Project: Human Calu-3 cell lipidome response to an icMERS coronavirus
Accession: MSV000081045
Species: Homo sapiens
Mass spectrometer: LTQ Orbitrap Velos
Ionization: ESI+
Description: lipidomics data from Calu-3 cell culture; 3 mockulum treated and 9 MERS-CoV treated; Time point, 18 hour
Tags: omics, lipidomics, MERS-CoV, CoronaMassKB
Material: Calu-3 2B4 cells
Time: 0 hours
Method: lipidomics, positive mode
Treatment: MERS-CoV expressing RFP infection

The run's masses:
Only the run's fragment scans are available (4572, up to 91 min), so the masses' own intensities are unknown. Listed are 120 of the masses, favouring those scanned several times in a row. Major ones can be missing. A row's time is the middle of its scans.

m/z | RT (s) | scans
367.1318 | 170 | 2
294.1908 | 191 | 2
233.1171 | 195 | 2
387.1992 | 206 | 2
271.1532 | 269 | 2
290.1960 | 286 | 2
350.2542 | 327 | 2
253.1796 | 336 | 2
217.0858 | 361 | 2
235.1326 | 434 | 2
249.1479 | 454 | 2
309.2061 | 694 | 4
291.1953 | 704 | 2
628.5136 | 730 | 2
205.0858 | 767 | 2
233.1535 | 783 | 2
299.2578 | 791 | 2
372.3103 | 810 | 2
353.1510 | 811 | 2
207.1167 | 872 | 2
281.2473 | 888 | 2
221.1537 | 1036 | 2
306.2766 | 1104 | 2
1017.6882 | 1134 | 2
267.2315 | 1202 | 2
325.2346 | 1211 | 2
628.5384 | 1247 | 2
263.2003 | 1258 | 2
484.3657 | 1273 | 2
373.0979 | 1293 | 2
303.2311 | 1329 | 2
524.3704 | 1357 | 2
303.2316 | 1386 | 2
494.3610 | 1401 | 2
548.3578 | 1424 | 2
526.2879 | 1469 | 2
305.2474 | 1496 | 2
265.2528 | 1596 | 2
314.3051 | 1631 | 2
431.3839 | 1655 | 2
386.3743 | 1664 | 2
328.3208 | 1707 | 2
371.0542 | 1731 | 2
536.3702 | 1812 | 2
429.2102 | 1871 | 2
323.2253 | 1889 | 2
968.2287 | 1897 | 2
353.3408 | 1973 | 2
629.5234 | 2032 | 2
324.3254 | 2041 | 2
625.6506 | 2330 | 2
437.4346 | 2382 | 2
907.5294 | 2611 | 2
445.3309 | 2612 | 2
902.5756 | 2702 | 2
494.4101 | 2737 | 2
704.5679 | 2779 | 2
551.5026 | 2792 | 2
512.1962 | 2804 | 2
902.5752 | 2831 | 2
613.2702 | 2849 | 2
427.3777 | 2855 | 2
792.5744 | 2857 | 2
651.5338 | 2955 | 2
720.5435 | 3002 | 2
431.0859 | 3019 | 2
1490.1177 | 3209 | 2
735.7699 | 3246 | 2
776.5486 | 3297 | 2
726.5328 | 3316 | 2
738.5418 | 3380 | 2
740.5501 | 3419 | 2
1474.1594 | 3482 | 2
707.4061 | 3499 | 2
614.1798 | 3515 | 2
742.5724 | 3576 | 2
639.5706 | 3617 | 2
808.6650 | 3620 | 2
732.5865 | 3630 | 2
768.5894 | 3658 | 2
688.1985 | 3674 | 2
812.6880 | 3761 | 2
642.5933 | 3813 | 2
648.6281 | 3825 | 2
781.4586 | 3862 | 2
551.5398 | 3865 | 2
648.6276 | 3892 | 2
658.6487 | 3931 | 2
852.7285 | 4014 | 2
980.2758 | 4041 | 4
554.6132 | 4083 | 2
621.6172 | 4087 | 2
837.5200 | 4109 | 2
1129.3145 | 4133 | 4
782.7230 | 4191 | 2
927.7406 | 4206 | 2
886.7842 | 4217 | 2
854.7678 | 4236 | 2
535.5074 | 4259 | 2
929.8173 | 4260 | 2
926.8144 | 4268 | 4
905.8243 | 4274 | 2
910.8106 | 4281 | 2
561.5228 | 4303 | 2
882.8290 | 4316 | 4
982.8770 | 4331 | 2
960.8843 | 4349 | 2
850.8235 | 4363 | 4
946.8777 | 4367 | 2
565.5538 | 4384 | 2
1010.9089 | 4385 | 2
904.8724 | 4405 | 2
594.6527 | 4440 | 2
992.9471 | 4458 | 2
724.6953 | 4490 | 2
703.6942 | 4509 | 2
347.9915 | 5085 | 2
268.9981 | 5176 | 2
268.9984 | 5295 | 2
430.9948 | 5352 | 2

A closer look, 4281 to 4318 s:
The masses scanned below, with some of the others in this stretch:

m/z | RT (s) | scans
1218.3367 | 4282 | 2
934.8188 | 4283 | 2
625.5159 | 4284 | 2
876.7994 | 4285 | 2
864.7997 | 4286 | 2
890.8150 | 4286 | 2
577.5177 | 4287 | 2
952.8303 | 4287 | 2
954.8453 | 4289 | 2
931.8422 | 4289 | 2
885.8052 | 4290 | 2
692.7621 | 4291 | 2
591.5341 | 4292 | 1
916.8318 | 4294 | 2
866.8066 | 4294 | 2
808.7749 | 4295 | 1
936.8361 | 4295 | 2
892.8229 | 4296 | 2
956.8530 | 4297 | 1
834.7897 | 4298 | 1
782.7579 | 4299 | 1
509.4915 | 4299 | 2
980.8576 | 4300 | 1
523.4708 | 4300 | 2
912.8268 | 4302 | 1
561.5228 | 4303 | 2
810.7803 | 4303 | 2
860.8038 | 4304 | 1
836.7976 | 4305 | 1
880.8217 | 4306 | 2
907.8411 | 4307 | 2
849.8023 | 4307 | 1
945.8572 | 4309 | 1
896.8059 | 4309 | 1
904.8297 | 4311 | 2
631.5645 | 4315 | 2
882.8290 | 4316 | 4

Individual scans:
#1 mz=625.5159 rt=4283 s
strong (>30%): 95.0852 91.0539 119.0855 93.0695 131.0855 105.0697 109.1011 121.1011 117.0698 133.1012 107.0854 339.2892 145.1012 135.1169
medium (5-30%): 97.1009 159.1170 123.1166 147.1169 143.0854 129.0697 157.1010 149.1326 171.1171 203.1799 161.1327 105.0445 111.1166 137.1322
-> The ion is C41H69O4+. Confidence 0.98. Likely class: Glycerolipids.
Peaks:
91.0539 C7H7+
93.0695 C7H9+
95.0852 C7H11+
97.1009 C7H13+
105.0697 C8H9+
107.0854 C8H11+
109.1011 C8H13+
111.1166 C8H15+
117.0698 C9H9+
119.0855 C9H11+
121.1011 C9H13+
123.1166 C9H15+
129.0697 C10H9+
131.0855 C10H11+
133.1012 C10H13+
135.1169 C10H15+
137.1322 C10H17+
143.0854 C11H11+
145.1012 C11H13+
147.1169 C11H15+
149.1326 C11H17+
157.1010 C12H13+
159.1170 C12H15+
161.1327 C12H17+
171.1171 C13H15+
203.1799 C15H23+
339.2892 C21H39O3+

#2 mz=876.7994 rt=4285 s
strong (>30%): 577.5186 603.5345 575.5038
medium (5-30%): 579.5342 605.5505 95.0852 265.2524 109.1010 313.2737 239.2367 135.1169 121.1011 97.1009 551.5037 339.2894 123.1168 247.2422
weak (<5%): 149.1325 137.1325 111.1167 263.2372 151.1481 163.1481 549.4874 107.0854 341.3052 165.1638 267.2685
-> [M+NH4]+ of TG 52:2, C55H102O6 (rule-based lipid annotation).
Peaks:
95.0852 C7H11+
97.1009 C7H13+
109.1010 C8H13+
121.1011 C9H13+
123.1168 C9H15+
135.1169 C10H15+
137.1325 C10H17+
149.1325 C11H17+
239.2367 C16H31O+
247.2422 C18H31+
265.2524 C18H33O+
313.2737 C19H37O3+
339.2894 C21H39O3+
551.5037 C35H67O4+
575.5038 C37H67O4+
577.5186 C37H69O4+
579.5342 C37H71O4+
603.5345 C39H71O4+
605.5505 C39H73O4+

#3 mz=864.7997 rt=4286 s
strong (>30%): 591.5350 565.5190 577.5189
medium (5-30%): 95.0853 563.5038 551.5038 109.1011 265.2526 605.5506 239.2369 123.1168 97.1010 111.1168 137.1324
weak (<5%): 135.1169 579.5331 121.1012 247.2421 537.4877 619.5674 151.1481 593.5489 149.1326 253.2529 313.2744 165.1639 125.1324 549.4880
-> Level 3: TG 51:1 | C54H102O6 | [M+NH4]+.
Peaks:
95.0853 C7H11+
97.1010 C7H13+
109.1011 C8H13+
111.1168 C8H15+
121.1012 C9H13+
123.1168 C9H15+
135.1169 C10H15+
137.1324 C10H17+
239.2369 C16H31O+
265.2526 C18H33O+
551.5038 C35H67O4+
563.5038 C36H67O4+
565.5190 C36H69O4+
577.5189 C37H69O4+
579.5331 C37H71O4+
591.5350 C38H71O4+
605.5506 C39H73O4+

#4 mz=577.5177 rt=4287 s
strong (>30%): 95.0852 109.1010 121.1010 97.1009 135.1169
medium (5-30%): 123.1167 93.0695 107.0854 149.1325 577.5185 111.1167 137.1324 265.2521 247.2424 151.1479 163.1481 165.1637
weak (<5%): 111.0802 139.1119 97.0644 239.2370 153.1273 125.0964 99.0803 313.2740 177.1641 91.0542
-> The ion is C37H69O4+. Confidence 1.00. Likely class: Glycerolipids.
Peaks:
93.0695 C7H9+
95.0852 C7H11+
97.1009 C7H13+
107.0854 C8H11+
109.1010 C8H13+
111.0802 C7H11O+
111.1167 C8H15+
121.1010 C9H13+
123.1167 C9H15+
135.1169 C10H15+
137.1324 C10H17+
139.1119 C9H15O+
149.1325 C11H17+
151.1479 C11H19+
163.1481 C12H19+
165.1637 C12H21+
247.2424 C18H31+
265.2521 C18H33O+
577.5185 precursor

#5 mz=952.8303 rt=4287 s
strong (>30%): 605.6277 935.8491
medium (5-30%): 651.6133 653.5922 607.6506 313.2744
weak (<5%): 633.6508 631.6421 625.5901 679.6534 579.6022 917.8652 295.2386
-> Ion formula probably C61H110NO6+. A better scan would help confirm this.

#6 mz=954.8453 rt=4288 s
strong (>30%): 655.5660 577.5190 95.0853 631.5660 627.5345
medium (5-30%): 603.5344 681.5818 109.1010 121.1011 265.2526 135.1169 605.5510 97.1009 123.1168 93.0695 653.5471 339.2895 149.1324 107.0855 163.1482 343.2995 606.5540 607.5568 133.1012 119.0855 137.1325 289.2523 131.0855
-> [M+NH4]+ of TG 58:5, C61H108O6 (rule-based lipid annotation).
Peaks:
93.0695 C7H9+
95.0853 C7H11+
97.1009 C7H13+
107.0855 C8H11+
109.1010 C8H13+
119.0855 C9H11+
121.1011 C9H13+
123.1168 C9H15+
131.0855 C10H11+
133.1012 C10H13+
135.1169 C10H15+
137.1325 C10H17+
149.1324 C11H17+
163.1482 C12H19+
265.2526 C18H33O+
289.2523 C20H33O+
339.2895 C21H39O3+
343.2995 C24H39O+
577.5190 C37H69O4+
603.5344 C39H71O4+
605.5510 C39H73O4+
627.5345 C41H71O4+
631.5660 C41H75O4+
653.5471 C43H73O4+
655.5660 C43H75O4+
681.5818 C45H77O4+

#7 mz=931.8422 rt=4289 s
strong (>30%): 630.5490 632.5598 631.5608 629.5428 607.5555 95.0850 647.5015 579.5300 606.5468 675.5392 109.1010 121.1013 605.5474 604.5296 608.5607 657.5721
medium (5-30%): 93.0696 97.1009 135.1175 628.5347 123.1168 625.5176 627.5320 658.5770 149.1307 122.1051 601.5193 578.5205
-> Ion formula probably C58H111N2O6+. Another ion of the same compound would help confirm this. Confidence 0.87.
Peaks:
93.0696 C7H9+
95.0850 C7H11+
97.1009 C7H13+
109.1010 C8H13+
121.1013 C9H13+
123.1168 C9H15+
135.1175 C10H15+
601.5193 C39H69O4+
604.5296 C38H70NO4+
606.5468 C38H72NO4+
627.5320 C36H71N2O6+
631.5608 C36H75N2O6+
632.5598 C40H74NO4+
658.5770 C42H76NO4+

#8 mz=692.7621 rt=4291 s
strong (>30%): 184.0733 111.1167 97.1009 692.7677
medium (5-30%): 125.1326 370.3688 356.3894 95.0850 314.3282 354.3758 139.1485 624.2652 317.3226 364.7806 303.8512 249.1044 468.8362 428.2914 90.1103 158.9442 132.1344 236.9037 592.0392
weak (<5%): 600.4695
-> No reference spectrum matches. No formula scored well. Low-mass fragments fit 139.1485 C10H19+, 125.1326 C9H17+, 111.1167 C8H15+, 97.1009 C7H13+, 95.0850 C7H11+.

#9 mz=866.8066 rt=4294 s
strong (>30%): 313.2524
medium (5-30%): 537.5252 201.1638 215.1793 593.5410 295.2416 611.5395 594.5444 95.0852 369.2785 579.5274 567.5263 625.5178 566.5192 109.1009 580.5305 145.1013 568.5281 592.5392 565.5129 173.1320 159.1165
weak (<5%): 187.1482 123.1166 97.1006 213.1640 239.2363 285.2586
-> Ion formula probably C54H106NO6+.

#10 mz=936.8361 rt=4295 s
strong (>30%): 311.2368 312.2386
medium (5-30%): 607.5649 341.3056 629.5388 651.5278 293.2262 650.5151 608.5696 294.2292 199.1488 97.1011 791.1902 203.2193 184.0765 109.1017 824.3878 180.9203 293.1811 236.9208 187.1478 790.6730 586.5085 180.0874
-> Ion formula probably C61H110NO5+.
Peaks:
97.1011 C7H13+
109.1017 C8H13+
180.0874 C6H14NO5+
184.0765 C12H10NO+
187.1478 C14H19+
199.1488 C15H19+
293.2262 C22H29+
311.2368 C22H31O+
341.3056 C21H41O3+
607.5649 C39H75O4+
629.5388 C40H71NO4+•

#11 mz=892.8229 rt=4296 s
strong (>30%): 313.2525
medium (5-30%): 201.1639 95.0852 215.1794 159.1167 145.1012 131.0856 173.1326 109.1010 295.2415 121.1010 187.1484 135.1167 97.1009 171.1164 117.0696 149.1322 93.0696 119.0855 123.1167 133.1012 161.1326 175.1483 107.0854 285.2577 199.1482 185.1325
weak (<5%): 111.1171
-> Ion formula probably C56H108NO6+.

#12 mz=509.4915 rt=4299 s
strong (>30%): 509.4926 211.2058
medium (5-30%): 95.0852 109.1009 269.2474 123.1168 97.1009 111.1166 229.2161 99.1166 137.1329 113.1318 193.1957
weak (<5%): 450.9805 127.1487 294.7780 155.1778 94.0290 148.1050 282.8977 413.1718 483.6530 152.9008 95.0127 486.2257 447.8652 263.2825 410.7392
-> Ion formula probably C33H65O3+. Confidence 0.81.
Peaks:
95.0852 C7H11+
97.1009 C7H13+
99.1166 C7H15+
109.1009 C8H13+
111.1166 C8H15+
113.1318 C8H17+
123.1168 C9H15+
127.1487 C9H19+
137.1329 C10H17+
193.1957 C14H25+
211.2058 C14H27O+
229.2161 C14H29O2+
269.2474 C17H33O2+
509.4926 precursor

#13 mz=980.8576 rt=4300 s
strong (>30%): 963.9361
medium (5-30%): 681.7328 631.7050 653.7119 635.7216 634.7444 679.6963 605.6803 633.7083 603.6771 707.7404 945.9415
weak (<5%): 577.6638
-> Ion formula probably C63H114NO6+. A better scan would help confirm this.

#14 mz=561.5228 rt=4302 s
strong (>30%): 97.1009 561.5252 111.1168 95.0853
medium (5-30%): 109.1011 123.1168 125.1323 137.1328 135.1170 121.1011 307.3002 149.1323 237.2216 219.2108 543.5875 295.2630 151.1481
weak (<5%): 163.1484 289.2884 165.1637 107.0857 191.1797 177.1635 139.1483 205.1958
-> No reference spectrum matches. Formula candidates: C37H69O3+, score 0.87. Assuming C37H69O3+: assigned product ions: 307.3002 C21H39O+, 295.2630 C19H35O2+, 289.2884 C21H37+, 237.2216 C16H29O+, 219.2108 C16H27+, 163.1484 C12H19+, 151.1481 C11H19+, 149.1323 C11H17+, 137.1328 C10H17+, 135.1170 C10H15+, 125.1323 C9H17+, 123.1168 C9H15+, 121.1011 C9H13+, 111.1168 C8H15+, 109.1011 C8H13+, 97.1009 C7H13+, 95.0853 C7H11+.

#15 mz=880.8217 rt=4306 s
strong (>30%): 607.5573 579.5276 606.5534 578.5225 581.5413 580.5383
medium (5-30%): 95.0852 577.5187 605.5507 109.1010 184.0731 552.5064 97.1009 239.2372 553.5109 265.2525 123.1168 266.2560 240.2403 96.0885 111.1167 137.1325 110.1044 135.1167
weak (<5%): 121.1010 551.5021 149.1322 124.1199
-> Ion formula probably C55H108NO6+. The selected precursor is its M+2 isotope peak.

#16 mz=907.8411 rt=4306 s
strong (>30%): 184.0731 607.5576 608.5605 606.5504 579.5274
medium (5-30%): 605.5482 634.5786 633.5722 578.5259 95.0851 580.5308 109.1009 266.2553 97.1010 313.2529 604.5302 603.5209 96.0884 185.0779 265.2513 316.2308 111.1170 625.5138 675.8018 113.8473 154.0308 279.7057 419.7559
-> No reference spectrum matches. No formula scored well. Low-mass fragments fit 111.1170 C8H15+, 109.1009 C8H13+, 97.1010 C7H13+, 95.0851 C7H11+.

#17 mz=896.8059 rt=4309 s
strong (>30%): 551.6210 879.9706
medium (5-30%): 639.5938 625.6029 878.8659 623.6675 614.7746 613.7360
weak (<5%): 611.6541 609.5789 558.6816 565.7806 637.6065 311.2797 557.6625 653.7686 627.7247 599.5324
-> Ion formula probably C58H106NO5+. A better scan would help confirm this.

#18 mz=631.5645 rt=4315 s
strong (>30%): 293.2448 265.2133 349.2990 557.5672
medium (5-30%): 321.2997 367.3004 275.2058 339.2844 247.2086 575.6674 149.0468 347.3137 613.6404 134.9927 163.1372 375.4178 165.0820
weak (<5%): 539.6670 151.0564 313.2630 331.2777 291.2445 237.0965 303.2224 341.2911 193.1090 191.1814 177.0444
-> The ion is C41H75O4+. A better scan would help confirm this.

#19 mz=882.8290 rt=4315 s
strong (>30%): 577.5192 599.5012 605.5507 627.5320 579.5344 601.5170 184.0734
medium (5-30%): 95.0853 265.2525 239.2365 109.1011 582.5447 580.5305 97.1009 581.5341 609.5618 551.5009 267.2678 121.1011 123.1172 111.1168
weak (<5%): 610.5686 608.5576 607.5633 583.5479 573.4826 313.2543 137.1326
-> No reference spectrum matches. No formula scored well. Low-mass fragments fit 123.1172 C9H15+, 121.1011 C9H13+, 111.1168 C8H15+, 109.1011 C8H13+, 97.1009 C7H13+, 95.0853 C7H11+.

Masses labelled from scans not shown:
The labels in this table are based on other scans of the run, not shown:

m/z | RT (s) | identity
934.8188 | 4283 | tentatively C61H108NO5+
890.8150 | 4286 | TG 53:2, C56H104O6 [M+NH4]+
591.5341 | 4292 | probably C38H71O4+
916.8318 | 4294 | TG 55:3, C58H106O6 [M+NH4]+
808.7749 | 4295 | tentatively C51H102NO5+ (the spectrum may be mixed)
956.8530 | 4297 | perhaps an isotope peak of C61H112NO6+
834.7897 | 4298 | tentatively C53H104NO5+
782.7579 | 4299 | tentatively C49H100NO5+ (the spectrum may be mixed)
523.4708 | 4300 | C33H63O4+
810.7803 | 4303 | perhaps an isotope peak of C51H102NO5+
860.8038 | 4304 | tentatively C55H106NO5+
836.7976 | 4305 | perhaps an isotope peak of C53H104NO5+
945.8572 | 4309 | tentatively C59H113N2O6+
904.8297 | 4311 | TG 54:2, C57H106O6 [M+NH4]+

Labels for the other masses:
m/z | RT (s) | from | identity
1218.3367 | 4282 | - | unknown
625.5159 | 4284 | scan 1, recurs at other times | C41H69O4+ (perhaps background, or a peak's tail)
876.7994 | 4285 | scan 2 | TG 52:2, C55H102O6 [M+NH4]+
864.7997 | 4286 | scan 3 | TG 51:1, C54H102O6 [M+NH4]+
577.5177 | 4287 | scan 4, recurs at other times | C37H69O4+ (perhaps background, or a peak's tail)
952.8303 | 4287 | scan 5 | tentatively C61H110NO6+
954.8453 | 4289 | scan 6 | TG 58:5, C61H108O6 [M+NH4]+
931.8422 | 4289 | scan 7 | tentatively C58H111N2O6+
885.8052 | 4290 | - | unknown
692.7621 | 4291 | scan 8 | unknown
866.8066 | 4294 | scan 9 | perhaps an isotope peak of C54H106NO6+
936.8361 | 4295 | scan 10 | tentatively C61H110NO5+
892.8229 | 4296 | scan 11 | perhaps an isotope peak of C56H108NO6+
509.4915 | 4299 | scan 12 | tentatively C33H65O3+
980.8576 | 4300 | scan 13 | tentatively C63H114NO6+
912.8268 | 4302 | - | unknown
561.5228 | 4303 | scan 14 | unknown
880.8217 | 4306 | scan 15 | perhaps an isotope peak of C55H108NO6+
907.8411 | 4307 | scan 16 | unknown
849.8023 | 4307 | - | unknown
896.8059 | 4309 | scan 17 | tentatively C58H106NO5+
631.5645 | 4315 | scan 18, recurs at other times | probably C41H75O4+ (perhaps background, or a peak's tail)
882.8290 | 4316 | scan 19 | unknown